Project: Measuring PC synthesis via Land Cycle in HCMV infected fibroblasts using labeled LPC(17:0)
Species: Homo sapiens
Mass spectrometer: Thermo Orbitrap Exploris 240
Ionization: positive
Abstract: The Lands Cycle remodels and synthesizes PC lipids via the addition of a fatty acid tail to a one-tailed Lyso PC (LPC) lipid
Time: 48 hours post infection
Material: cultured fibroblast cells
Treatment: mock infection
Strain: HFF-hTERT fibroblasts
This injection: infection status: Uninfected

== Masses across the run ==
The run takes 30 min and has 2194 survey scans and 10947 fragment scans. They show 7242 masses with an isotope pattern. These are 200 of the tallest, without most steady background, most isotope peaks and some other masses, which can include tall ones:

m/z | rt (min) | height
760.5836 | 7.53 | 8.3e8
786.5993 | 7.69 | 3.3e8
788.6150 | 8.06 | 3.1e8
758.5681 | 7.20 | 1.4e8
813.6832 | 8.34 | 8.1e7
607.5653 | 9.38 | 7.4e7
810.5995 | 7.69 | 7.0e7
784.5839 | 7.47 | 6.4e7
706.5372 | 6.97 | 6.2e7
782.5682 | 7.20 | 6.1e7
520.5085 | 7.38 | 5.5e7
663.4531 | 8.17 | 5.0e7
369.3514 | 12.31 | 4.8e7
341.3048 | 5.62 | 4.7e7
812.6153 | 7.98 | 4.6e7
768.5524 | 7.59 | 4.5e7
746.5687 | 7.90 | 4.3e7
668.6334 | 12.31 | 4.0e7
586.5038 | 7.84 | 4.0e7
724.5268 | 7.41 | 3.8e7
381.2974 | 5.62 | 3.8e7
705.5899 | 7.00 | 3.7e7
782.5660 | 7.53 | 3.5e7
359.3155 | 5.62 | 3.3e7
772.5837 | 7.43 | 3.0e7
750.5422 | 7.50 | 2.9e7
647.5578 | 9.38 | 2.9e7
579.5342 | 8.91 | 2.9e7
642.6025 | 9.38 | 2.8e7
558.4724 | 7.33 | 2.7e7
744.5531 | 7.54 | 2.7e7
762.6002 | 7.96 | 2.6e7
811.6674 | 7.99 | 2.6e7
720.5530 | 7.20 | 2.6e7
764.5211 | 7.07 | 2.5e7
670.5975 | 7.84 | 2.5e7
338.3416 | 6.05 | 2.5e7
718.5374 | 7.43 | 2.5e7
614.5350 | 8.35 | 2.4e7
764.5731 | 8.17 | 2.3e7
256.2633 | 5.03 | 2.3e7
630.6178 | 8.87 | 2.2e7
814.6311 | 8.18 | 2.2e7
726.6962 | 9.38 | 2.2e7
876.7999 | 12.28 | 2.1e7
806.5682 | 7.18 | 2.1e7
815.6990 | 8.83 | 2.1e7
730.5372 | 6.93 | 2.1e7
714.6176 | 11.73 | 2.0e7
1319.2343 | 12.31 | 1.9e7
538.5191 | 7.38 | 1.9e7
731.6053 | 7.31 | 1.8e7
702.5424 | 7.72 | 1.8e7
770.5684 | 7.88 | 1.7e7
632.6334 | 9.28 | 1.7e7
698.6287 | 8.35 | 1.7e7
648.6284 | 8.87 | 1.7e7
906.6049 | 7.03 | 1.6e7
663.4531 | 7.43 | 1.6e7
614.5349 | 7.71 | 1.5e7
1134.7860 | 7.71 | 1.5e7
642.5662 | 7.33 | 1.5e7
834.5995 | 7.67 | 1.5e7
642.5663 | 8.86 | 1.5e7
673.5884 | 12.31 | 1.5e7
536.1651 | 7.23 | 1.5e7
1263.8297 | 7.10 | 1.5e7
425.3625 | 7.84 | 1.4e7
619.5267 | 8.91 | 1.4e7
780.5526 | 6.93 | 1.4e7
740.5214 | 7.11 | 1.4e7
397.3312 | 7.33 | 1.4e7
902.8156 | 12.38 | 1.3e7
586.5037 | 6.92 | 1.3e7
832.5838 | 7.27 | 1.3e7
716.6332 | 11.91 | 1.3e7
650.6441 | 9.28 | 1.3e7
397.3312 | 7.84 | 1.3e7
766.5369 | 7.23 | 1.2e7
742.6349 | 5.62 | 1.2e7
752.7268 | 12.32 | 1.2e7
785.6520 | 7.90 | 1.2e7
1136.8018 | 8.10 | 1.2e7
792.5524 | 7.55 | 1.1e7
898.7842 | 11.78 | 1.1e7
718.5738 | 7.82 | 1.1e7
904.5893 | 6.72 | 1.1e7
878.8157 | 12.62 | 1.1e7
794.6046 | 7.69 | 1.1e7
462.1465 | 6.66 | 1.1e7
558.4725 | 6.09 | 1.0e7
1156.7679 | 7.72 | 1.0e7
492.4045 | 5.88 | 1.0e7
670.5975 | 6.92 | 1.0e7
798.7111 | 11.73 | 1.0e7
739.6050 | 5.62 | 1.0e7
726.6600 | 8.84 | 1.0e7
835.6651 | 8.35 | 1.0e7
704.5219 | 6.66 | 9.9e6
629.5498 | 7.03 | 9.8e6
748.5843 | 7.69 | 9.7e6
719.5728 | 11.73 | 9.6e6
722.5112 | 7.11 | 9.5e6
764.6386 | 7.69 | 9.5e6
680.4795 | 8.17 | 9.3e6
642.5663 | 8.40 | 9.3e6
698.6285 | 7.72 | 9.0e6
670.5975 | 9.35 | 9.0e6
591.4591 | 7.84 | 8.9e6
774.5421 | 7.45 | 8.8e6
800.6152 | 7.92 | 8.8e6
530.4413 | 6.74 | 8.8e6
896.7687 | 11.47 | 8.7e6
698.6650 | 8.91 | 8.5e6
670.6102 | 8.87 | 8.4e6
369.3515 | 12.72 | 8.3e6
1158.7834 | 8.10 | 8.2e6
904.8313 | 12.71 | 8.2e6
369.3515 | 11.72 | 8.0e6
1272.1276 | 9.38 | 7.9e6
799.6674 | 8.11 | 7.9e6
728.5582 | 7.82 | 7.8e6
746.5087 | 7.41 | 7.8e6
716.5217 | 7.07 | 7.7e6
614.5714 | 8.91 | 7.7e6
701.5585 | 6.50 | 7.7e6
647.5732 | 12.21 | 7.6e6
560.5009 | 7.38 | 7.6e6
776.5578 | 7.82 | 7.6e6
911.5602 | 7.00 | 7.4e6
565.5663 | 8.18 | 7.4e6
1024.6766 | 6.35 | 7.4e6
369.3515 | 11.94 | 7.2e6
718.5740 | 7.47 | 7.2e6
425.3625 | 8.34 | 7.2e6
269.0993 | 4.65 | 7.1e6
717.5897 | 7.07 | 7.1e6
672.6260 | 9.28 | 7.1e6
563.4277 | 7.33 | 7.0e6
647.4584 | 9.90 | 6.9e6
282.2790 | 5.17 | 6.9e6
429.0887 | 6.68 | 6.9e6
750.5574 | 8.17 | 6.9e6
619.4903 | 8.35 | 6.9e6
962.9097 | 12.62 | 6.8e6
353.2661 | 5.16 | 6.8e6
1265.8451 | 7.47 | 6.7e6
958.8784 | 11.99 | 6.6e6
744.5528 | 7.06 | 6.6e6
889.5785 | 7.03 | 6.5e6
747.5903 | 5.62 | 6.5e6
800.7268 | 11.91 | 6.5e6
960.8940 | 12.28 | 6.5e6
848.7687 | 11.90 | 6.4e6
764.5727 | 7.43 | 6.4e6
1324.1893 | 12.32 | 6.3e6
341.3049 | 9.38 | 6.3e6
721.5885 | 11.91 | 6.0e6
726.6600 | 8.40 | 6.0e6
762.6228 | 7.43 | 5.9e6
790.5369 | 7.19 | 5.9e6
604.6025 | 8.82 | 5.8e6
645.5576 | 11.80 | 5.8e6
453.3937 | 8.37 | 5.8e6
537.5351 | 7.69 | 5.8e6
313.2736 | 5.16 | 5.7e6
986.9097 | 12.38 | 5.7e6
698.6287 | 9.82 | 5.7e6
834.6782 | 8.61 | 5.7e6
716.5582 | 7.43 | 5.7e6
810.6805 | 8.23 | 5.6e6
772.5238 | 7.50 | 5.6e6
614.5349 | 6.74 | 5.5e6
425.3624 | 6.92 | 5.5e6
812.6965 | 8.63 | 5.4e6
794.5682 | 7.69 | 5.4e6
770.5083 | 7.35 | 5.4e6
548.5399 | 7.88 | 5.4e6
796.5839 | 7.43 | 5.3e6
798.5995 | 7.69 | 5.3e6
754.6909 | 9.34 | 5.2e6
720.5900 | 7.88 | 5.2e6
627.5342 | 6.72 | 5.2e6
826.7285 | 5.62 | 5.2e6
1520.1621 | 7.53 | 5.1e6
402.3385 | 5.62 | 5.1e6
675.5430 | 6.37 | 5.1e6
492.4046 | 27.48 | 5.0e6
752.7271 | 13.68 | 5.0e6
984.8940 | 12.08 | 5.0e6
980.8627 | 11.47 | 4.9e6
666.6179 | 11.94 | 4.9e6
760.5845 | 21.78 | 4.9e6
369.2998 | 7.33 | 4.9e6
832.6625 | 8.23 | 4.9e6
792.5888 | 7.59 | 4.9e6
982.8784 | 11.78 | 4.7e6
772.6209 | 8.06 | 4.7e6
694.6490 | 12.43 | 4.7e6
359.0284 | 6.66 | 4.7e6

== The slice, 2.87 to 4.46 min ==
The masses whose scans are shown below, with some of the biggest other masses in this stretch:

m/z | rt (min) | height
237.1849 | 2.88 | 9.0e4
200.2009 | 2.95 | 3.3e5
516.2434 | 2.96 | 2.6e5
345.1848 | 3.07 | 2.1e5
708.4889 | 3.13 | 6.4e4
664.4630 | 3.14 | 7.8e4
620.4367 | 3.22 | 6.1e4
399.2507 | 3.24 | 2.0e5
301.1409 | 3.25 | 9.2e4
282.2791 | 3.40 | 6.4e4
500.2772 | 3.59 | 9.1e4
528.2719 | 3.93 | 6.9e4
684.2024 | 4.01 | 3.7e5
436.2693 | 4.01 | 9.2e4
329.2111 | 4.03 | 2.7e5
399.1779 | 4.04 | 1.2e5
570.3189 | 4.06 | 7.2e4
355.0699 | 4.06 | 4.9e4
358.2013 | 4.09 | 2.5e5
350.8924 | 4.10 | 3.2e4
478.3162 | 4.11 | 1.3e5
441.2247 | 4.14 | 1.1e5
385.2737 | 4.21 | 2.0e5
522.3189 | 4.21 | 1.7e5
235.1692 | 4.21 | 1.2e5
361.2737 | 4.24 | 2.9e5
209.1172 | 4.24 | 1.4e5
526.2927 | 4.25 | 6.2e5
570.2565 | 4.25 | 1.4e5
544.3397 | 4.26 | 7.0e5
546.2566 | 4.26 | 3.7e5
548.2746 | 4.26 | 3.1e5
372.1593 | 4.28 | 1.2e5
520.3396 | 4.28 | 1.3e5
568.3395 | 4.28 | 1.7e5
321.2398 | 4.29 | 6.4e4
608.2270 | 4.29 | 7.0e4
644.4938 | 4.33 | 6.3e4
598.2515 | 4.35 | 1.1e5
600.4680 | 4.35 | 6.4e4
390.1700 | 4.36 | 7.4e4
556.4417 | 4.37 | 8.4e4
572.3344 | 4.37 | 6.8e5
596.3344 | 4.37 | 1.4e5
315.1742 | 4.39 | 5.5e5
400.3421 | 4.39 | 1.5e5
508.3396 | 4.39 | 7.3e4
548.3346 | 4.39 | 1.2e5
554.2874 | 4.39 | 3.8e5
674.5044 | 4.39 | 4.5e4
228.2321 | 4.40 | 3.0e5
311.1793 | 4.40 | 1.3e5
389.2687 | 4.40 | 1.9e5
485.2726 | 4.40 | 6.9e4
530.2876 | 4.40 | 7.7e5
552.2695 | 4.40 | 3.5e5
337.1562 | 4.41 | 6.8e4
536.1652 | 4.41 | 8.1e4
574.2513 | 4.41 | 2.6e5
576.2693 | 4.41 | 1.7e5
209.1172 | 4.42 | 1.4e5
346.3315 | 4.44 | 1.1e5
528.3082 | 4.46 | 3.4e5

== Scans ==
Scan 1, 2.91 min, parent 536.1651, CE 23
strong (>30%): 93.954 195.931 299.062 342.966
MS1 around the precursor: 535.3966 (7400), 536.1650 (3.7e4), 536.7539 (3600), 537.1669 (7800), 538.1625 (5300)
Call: Likely siloxane background ion. This scan alone may not settle the call. Confidence 0.93.

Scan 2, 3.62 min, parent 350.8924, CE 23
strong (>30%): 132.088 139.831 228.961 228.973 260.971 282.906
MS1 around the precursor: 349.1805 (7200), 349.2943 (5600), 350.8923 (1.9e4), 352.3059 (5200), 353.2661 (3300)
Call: Likely inorganic or metal-containing ion. Confidence 0.65.

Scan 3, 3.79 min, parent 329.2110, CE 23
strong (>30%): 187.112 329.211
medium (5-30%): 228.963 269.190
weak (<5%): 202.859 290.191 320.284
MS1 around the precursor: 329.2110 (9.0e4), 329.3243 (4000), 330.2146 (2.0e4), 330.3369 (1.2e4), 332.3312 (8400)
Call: Likely formula C21H28O3 ([M+H]+, ion C21H29O3+). Confidence 0.95.
Chance of each structure for C21H28O3 [M+H]+: 0.36 methyl 7-oxodehydroabietate, COC(=O)C1(C)CCCC2(C)c3ccc(C(C)C)cc3C(=O)CC12; 0.13 COC(=O)C1(C)CCCC2(C)c3cc(O)c(C(C)C)cc3C=CC12; 0.06 C=C(C)c1cc(O)cc2c1CCC1C(C)(C(=O)OC)CCCC21C; 0.45 none of these
Peaks: 187.112 C13H15O+ loss of C8H14O2; 269.190 C19H25O+ loss of C2H4O2; 329.211 C21H29O3+ (precursor)

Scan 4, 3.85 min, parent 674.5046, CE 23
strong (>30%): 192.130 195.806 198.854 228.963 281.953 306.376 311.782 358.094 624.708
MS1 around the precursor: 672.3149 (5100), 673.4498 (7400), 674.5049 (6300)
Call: Likely inorganic or metal-containing ion. Confidence 0.65.

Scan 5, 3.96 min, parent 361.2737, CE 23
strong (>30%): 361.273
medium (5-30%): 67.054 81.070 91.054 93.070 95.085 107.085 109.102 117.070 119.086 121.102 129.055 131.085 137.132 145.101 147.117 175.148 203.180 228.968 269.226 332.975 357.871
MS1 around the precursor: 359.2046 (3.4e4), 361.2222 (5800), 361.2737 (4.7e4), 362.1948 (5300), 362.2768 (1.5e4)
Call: The ion is C23H37O3+. Confidence 1.00.
Peaks: 67.054 C5H7+; 81.070 C6H9+; 91.054 C7H7+; 93.070 C7H9+; 95.085 C7H11+; 107.085 C8H11+; 109.102 C8H13+; 117.070 C9H9+; 119.086 C9H11+; 121.102 C9H13+; 129.055 C6H9O3+; 131.085 C10H11+; 137.132 C10H17+; 145.101 C11H13+; 147.117 C11H15+; 175.148 C13H19+ loss of C10H18O3; 203.180 C15H23+ loss of C8H14O3; 269.226 C20H29+ loss of C3H8O3; 361.273 C23H37O3+ (precursor)

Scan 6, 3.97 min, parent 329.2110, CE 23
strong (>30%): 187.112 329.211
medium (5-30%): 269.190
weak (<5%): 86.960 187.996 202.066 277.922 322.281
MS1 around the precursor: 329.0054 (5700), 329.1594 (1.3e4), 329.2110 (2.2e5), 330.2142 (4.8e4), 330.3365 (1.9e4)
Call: The ion is C21H29O3+. Confidence 0.96.
Peaks: 187.112 C13H15O+ loss of C8H14O2; 269.190 C19H25O+ loss of C2H4O2; 329.211 C21H29O3+ (precursor)

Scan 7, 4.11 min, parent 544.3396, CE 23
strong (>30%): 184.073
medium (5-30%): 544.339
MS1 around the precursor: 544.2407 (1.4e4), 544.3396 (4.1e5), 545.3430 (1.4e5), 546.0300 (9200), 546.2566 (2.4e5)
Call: A weak lead: LPC 20:4, C28H50NO7P, [M+H]+. Confidence 0.52.
Peaks: 184.073 C5H15NO4P+; 544.339 C28H51NO7P+ (precursor)

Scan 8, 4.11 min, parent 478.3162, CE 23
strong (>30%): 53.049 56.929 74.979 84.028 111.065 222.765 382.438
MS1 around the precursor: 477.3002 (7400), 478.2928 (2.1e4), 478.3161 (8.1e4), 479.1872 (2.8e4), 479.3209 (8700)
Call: Best ion formula, uncertain: C27H44NO6+. This scan alone may not settle the call. Some main peaks are unassigned, so the spectrum may be mixed.

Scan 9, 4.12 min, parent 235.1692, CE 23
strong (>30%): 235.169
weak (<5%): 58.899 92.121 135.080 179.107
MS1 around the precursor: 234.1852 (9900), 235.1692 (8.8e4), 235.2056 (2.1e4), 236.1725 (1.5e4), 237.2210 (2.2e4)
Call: The ion is C15H23O2+. Confidence 0.95.
Peaks: 135.080 C9H11O+ loss of C6H12O; 179.107 C11H15O2+ loss of C4H8; 235.169 C15H23O2+ (precursor)

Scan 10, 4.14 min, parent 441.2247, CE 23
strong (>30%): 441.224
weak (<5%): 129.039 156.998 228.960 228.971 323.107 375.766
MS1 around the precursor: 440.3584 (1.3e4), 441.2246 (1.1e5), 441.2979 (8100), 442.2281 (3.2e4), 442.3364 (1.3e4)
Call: Best ion formula, uncertain: C24H34NaO6+. Another ion of the same compound would help confirm this.

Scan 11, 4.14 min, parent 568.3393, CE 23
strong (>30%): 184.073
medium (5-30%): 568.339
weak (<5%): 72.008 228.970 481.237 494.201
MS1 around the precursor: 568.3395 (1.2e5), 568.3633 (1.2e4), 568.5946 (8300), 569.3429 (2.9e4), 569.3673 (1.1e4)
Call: A weak lead: LPC 22:6, C30H50NO7P, [M+H]+. Confidence 0.59.
Peaks: 184.073 C5H15NO4P+; 568.339 C30H51NO7P+ (precursor)

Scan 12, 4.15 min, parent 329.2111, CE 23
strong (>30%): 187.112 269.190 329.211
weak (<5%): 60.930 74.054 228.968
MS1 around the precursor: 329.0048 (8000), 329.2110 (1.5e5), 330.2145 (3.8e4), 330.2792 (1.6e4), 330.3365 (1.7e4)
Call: Likely formula C21H28O3 ([M+H]+, ion C21H29O3+). Confidence 0.95.
Chance of each structure for C21H28O3 [M+H]+: 0.36 methyl 7-oxodehydroabietate, COC(=O)C1(C)CCCC2(C)c3ccc(C(C)C)cc3C(=O)CC12; 0.13 COC(=O)C1(C)CCCC2(C)c3cc(O)c(C(C)C)cc3C=CC12; 0.06 C=C(C)c1cc(O)cc2c1CCC1C(C)(C(=O)OC)CCCC21C; 0.45 none of these
Peaks: 187.112 C13H15O+ loss of C8H14O2; 269.190 C19H25O+ loss of C2H4O2; 329.211 C21H29O3+ (precursor)

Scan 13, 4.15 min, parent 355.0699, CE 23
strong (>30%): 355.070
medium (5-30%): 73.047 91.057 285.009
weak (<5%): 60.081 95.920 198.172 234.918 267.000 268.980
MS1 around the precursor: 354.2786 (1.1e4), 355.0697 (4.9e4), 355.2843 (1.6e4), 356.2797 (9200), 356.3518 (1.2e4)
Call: Likely siloxane background ion. Confidence 0.95.

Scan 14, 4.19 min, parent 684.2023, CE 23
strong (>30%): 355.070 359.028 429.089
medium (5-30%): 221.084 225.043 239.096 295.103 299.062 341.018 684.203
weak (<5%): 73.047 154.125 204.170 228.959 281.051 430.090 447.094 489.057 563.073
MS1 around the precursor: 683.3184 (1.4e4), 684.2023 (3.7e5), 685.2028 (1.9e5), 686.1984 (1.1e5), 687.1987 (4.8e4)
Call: Likely siloxane background ion. Confidence 0.95.

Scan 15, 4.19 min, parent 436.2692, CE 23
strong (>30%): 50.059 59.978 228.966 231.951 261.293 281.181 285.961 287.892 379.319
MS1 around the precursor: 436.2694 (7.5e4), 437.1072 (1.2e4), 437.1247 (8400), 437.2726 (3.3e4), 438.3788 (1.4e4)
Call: Best ion formula, uncertain: C24H38NO6+. This scan alone may not settle the call. Some main peaks are unassigned, so the spectrum may be mixed.

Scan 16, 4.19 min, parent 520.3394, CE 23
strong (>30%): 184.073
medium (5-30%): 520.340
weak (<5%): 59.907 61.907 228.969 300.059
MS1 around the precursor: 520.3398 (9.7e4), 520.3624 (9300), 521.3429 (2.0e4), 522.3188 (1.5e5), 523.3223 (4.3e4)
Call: Probably LPC 18:2, C26H50NO7P, as [M+H]+. Confidence 0.82.
Peaks: 184.073 C5H15NO4P+; 520.340 C26H51NO7P+ (precursor)

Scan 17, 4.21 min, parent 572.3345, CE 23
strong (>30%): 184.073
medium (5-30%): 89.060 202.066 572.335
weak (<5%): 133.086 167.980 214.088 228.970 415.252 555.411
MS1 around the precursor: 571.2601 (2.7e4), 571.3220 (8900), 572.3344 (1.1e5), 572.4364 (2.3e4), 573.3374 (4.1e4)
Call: Best ion formula, uncertain: C29H51NO8P+. This scan alone may not settle the call. Confidence 0.71.
Peaks: 184.073 C5H15NO4P+; 202.066 C15H8N+; 572.335 C29H51NO8P+ (precursor)

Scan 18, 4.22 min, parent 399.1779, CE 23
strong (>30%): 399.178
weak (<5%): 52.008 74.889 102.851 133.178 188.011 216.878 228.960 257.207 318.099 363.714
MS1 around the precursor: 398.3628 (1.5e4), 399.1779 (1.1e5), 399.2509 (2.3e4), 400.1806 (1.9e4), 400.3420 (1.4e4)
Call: Best ion formula, uncertain: C21H28NaO6+. This scan alone may not settle the call.

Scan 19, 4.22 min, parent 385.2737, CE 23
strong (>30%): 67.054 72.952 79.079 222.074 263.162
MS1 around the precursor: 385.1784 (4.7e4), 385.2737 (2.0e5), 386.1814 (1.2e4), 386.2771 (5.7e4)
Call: The ion is C25H37O3+. This scan alone may not settle the call. Some main peaks are unassigned, so the spectrum may be mixed.

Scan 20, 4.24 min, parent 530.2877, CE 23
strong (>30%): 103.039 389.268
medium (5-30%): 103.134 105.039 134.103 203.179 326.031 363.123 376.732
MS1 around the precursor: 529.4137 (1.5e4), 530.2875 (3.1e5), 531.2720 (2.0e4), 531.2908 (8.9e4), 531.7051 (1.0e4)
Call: Best ion formula, uncertain: C26H45NO8P+. This scan alone may not settle the call. Confidence 0.70.
Peaks: 103.039 C4H7O3+; 203.179 C15H23+; 389.268 C24H37O4+ loss of C2H8NO4P

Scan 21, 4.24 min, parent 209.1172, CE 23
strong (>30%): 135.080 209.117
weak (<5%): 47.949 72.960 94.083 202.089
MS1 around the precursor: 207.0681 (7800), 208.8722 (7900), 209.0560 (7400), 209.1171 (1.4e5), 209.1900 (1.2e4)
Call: Best ion formula, uncertain: C12H17O3+. Confidence 0.89.
Peaks: 135.080 C9H11O+ loss of C3H6O2; 209.117 C12H17O3+ (precursor)

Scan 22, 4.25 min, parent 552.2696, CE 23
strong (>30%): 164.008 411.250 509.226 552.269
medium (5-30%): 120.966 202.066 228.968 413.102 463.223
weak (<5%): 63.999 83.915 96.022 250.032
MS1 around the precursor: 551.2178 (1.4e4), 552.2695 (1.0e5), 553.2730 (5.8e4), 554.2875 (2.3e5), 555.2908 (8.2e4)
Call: Appears at about the same time as scan 20, and together they fit one molecule, C26H44NO8P, as [M+H]+ there and [M+Na]+ here. That would make the ion C26H44NNaO8P+.
Peaks: 164.008 C2H8NNaO4P+; 202.066 C15H8N+; 411.250 C24H36NaO4+ loss of C2H8NO4P; 509.226 C24H39NaO8P+ loss of C2H5N; 552.269 C26H44NNaO8P+ (precursor)

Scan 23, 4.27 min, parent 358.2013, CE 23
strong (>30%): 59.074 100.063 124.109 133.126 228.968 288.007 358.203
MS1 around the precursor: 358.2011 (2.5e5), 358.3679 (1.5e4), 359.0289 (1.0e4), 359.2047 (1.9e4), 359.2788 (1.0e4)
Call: Best ion formula, uncertain: C21H28NO4+. This scan alone may not settle the call.

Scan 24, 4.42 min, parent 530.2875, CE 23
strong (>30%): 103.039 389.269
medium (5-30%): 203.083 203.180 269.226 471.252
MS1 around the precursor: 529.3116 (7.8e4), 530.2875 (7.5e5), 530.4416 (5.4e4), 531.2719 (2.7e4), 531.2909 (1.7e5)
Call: The ion is C26H45NO8P+. Confidence 0.97. Class: Glycerophospholipids.
Peaks: 103.039 C4H7O3+; 203.083 C9H16O3P+; 203.180 C15H23+; 269.226 C20H29+; 389.269 C24H37O4+ loss of C2H8NO4P

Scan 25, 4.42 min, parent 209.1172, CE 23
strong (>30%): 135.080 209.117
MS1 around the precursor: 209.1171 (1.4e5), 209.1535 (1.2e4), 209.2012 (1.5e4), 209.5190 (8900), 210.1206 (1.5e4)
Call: The ion is C12H17O3+. Confidence 0.98.
Peaks: 135.080 C9H11O+ loss of C3H6O2; 209.117 C12H17O3+ (precursor)

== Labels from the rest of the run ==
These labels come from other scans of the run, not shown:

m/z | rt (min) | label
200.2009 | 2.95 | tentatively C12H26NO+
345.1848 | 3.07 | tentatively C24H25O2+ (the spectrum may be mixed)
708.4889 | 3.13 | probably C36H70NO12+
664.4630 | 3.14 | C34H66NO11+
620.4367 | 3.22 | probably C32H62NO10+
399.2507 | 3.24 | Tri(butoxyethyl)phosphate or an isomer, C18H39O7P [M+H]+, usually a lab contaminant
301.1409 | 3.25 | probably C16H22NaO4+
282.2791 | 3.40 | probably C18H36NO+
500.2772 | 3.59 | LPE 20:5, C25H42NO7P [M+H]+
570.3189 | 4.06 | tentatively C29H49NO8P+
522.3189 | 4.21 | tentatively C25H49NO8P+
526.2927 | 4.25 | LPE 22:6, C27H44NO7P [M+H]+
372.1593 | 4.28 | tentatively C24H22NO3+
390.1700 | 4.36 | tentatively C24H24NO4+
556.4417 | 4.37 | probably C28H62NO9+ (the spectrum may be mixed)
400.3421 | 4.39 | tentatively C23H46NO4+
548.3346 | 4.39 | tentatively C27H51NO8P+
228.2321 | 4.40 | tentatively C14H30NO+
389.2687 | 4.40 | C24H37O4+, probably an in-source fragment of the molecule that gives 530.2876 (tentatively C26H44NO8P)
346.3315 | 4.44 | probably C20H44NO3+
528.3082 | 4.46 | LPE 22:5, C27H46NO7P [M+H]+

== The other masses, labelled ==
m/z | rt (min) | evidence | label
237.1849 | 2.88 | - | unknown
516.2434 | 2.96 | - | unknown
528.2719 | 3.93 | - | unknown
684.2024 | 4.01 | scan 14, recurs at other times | probably a siloxane background ion (perhaps background, or a peak's tail)
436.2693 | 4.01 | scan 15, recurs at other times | tentatively C24H38NO6+ (the spectrum may be mixed) (perhaps background, or a peak's tail)
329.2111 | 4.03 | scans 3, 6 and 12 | probably C21H28O3 [M+H]+
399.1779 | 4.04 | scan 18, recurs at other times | tentatively C21H28NaO6+ (perhaps background, or a peak's tail)
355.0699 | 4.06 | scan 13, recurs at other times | probably a siloxane background ion (perhaps background, or a peak's tail)
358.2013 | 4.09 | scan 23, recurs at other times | tentatively C21H28NO4+ (perhaps background, or a peak's tail)
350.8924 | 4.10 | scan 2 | probably an inorganic or metal-containing ion
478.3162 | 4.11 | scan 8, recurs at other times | tentatively C27H44NO6+ (the spectrum may be mixed) (perhaps background, or a peak's tail)
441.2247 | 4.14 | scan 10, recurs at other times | tentatively C24H34NaO6+ (perhaps background, or a peak's tail)
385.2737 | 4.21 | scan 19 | probably C25H37O3+ (the spectrum may be mixed)
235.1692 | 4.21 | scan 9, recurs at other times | C15H23O2+ (perhaps background, or a peak's tail)
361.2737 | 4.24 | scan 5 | C23H37O3+
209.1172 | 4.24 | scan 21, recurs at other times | tentatively C12H17O3+ (perhaps background, or a peak's tail)
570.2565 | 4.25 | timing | probably [M+2Na-H]+ of the molecule that gives 526.2927 (LPE 22:6)
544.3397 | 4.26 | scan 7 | tentatively LPC 20:4, C28H50NO7P [M+H]+
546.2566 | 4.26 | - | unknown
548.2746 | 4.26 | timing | probably [M+Na]+ of the molecule that gives 526.2927 (LPE 22:6)
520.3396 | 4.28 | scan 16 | likely LPC 18:2, C26H50NO7P [M+H]+
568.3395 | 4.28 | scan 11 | tentatively LPC 22:6, C30H50NO7P [M+H]+
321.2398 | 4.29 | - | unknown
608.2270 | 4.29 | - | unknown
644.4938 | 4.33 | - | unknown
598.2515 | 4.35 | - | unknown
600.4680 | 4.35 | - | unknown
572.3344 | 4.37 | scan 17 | tentatively C29H51NO8P+
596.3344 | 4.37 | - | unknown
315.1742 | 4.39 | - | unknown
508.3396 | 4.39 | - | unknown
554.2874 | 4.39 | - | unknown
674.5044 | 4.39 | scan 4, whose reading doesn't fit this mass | unknown
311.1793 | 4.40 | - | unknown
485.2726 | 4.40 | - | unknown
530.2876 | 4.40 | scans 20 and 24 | tentatively C26H45NO8P+, which with 552.2695, 574.2513 and 389.2687 fits [M+H]+ of C26H44NO8P
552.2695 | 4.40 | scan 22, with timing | probably [M+Na]+ of the molecule that gives 530.2876 (tentatively C26H44NO8P)
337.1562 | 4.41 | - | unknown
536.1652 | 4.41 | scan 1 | probably a siloxane background ion
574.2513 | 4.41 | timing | probably [M+2Na-H]+ of the molecule that gives 530.2876 (tentatively C26H44NO8P)
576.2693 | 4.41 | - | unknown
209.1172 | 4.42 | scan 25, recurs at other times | C12H17O3+ (perhaps background, or a peak's tail)

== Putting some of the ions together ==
- At 4.25 min, 3 masses probably come from one molecule, LPE 22:6 (C27H44NO7P): 526.2927 [M+H]+, 548.2746 [M+Na]+ and 570.2565 [M+2Na-H]+.
- At 4.40 min, 4 masses probably come from one molecule, C26H44NO8P: 530.2876 [M+H]+, 552.2695 [M+Na]+, 574.2513 [M+2Na-H]+ and 389.2687 fragment.